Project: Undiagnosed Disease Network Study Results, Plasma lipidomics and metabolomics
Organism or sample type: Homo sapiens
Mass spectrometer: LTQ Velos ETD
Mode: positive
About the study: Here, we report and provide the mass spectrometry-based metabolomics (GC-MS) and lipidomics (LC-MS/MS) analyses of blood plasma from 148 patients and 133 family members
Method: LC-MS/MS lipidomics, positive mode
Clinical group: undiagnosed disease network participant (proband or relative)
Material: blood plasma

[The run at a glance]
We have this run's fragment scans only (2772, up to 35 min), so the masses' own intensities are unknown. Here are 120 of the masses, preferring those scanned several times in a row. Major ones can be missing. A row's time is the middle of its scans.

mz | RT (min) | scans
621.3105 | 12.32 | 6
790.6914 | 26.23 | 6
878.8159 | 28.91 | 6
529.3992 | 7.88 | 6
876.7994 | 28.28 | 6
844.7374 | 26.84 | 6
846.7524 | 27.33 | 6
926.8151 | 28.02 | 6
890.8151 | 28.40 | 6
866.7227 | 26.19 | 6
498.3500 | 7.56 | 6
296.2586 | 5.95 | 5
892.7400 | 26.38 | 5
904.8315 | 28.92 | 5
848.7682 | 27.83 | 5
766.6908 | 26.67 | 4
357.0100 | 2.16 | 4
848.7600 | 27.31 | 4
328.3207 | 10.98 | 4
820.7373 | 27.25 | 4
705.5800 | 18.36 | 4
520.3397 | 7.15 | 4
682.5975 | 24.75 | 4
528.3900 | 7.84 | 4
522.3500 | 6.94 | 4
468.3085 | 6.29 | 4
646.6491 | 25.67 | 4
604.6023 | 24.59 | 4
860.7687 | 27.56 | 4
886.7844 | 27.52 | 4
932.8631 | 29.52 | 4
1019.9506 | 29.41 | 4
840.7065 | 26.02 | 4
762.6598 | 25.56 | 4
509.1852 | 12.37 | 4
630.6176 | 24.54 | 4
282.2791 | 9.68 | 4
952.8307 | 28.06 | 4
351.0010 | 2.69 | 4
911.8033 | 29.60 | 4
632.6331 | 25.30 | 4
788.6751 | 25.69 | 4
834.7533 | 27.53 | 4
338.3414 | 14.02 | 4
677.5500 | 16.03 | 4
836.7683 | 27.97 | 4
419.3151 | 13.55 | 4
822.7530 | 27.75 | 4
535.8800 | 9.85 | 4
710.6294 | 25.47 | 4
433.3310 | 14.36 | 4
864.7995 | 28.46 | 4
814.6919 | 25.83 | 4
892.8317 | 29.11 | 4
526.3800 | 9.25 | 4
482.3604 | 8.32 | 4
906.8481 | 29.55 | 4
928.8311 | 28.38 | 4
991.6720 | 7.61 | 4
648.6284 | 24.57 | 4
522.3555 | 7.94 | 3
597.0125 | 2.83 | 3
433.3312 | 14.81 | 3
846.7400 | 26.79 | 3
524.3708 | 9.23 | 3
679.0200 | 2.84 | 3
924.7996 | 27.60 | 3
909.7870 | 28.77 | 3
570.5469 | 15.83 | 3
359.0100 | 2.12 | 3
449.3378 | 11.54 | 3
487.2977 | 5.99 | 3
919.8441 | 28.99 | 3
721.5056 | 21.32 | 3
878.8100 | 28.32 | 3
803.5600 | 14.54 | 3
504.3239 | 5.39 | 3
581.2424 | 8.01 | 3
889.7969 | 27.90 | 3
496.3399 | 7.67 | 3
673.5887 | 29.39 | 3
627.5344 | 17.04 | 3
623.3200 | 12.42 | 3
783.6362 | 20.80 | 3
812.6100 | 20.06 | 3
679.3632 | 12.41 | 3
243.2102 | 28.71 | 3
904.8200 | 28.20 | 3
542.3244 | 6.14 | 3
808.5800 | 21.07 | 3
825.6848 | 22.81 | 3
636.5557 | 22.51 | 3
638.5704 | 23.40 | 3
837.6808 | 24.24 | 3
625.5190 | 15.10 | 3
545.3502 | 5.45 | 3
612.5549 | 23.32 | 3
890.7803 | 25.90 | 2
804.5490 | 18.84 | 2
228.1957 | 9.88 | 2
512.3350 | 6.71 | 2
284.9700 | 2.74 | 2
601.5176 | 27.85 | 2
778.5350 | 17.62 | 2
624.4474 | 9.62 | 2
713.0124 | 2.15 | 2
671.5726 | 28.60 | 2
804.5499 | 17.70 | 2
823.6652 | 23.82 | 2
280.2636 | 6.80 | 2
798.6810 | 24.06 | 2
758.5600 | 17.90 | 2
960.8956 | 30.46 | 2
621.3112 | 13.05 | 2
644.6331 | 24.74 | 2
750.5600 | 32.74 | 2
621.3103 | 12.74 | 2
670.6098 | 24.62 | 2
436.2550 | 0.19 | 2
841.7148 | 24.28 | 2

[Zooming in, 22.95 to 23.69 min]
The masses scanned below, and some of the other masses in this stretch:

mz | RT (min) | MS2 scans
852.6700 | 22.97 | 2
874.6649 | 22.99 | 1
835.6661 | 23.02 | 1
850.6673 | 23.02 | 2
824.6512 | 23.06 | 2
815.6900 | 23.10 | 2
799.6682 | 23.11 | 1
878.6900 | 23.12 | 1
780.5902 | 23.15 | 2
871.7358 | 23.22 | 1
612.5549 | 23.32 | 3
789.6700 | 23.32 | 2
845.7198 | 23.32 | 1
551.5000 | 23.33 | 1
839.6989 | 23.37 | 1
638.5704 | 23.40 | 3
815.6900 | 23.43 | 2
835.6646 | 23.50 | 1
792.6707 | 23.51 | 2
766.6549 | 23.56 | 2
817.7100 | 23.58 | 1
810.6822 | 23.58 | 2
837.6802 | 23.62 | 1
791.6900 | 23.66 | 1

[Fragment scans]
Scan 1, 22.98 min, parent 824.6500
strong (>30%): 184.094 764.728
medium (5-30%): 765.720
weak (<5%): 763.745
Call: Best ion formula, uncertain: C48H91NO7P+. This scan alone may not settle the call.

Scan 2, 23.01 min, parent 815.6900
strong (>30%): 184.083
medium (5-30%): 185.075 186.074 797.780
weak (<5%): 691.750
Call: Tentatively the lipid SM 42:2;O2 (C47H93N2O6P, [M+H]+). The selected precursor is its M+2 isotope peak. Confidence 0.62.

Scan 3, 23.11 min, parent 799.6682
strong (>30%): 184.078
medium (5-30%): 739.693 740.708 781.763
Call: The ion is C46H92N2O6P+. Some main peaks are unassigned, so the spectrum may be mixed.

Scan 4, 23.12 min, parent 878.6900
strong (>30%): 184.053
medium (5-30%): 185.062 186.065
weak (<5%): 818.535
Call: Tentatively the lipid PC O-44:6 (C52H94NO7P, [M+H]+). The selected precursor is its M+2 isotope peak. Confidence 0.60.

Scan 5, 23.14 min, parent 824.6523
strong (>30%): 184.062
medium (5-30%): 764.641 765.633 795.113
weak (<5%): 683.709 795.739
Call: Best ion formula, uncertain: C48H91NO7P+. This scan alone may not settle the call.

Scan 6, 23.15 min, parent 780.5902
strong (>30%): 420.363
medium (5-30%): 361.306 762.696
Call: Best ion formula, uncertain: C45H83NO7P+. Confidence 0.84. Class: Glycerophospholipids. This scan alone may not settle the call.
Annotated peaks:
420.363: C30H46N+

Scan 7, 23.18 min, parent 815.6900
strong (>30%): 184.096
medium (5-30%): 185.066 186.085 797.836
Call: Best ion formula, uncertain: C47H94N2O6P+. The selected precursor is its M+2 isotope peak.

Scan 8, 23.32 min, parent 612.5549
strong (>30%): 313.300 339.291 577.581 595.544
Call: Best ion formula, uncertain: C37H74NO5+. This scan alone may not settle the call.

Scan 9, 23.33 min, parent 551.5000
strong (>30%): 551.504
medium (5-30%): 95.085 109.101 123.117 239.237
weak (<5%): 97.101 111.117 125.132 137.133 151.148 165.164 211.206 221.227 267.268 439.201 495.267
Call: The ion is C35H67O4+. Confidence 1.00. Class: Glycerolipids.
Annotated peaks:
551.504: C35H67O4+ precursor
267.268: C18H35O+
239.237: C16H31O+
221.227: C16H29+
211.206: C14H27O+
165.164: C12H21+
151.148: C11H19+
137.133: C10H17+
125.132: C9H17+
123.117: C9H15+
111.117: C8H15+
109.101: C8H13+
97.101: C7H13+
95.085: C7H11+

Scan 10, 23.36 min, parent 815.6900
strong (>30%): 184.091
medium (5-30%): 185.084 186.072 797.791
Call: Best ion formula, uncertain: C47H94N2O6P+. The selected precursor is its M+2 isotope peak.

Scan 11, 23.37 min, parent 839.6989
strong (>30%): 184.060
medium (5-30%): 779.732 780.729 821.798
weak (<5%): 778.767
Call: Best ion formula, uncertain: C49H96N2O6P+. This scan alone may not settle the call.

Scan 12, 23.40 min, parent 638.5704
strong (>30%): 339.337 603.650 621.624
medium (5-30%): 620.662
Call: Best ion formula, uncertain: C39H76NO5+. This scan alone may not settle the call. Some main peaks are unassigned, so the spectrum may be mixed.

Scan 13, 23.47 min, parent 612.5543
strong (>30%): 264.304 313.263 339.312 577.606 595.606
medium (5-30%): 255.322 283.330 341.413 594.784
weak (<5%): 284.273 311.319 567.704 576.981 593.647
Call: Best ion formula, uncertain: C37H74NO5+. This scan alone may not settle the call.

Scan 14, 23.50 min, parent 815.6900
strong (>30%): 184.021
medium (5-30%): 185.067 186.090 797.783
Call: Best ion formula, uncertain: C47H94N2O6P+. The selected precursor is its M+2 isotope peak.

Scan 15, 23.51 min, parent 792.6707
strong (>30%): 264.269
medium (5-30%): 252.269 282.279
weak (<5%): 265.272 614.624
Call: Likely the lipid HexCer 42:2;O2 (C48H91NO8, [M+H-H2O]+). Confidence 0.82.
Annotated peaks:
614.624: C42H80NO+
282.279: C18H36NO+
264.269: C18H34N+
252.269: C17H34N+

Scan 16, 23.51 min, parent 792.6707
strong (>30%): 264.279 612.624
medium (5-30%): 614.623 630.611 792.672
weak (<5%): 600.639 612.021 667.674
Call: The ion is C48H90NO7+. This scan alone may not settle the call.

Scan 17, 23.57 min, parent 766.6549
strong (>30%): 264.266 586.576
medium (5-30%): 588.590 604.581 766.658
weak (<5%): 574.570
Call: Likely the lipid HexCer 40:1;O2 (C46H89NO8, [M+H-H2O]+). Confidence 0.78.
Annotated peaks:
766.658: C46H88NO7+ precursor
604.581: C43H74N+
586.576: C36H76NO4+

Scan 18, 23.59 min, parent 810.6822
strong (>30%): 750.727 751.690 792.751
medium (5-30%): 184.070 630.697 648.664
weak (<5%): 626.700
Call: Best ion formula, uncertain: C48H92NO8+. This scan alone may not settle the call. Some main peaks are unassigned, so the spectrum may be mixed.

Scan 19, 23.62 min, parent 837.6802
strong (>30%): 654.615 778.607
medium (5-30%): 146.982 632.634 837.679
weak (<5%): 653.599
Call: Likely the lipid SM 42:1;O2 (C47H95N2O6P, [M+Na]+). Confidence 0.87.
Annotated peaks:
837.679: C47H95N2NaO6P+ precursor
778.607: C44H86NNaO6P+ (C3H9N lost)
654.615: C42H81NNaO2+
146.982: C2H5NaO4P+

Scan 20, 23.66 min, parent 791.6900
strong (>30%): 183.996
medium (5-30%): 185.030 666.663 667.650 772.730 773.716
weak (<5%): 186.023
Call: Best ion formula, uncertain: C45H94N2O6P+. The selected precursor is its M+2 isotope peak.

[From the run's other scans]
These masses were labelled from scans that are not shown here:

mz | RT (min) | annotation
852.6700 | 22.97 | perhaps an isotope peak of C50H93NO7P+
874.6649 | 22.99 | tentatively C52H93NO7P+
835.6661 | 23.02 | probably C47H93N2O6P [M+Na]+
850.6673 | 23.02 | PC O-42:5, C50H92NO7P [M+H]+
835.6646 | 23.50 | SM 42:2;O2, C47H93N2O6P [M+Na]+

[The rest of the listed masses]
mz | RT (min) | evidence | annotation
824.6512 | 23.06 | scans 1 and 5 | tentatively C48H91NO7P+
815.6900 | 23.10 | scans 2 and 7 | perhaps an isotope peak of C47H94N2O6P+
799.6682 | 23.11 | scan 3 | probably C46H92N2O6P+ (the spectrum may be mixed)
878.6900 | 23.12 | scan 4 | perhaps an isotope peak of C52H95NO7P+
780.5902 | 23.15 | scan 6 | tentatively C45H83NO7P+
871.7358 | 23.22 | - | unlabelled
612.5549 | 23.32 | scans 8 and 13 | tentatively C37H74NO5+
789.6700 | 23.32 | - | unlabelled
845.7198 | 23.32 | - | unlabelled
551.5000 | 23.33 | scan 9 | C35H67O4+
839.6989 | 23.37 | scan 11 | tentatively C49H96N2O6P+
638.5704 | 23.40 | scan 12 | tentatively C39H76NO5+ (the spectrum may be mixed)
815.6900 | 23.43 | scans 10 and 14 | perhaps an isotope peak of C47H94N2O6P+
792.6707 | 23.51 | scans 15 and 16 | likely HexCer 42:2;O2, C48H91NO8 [M+H-H2O]+
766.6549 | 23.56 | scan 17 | likely HexCer 40:1;O2, C46H89NO8 [M+H-H2O]+
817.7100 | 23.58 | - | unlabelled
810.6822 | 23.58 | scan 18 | tentatively C48H92NO8+ (the spectrum may be mixed)
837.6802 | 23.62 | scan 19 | likely SM 42:1;O2, C47H95N2O6P [M+Na]+
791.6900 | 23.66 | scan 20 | perhaps an isotope peak of C45H94N2O6P+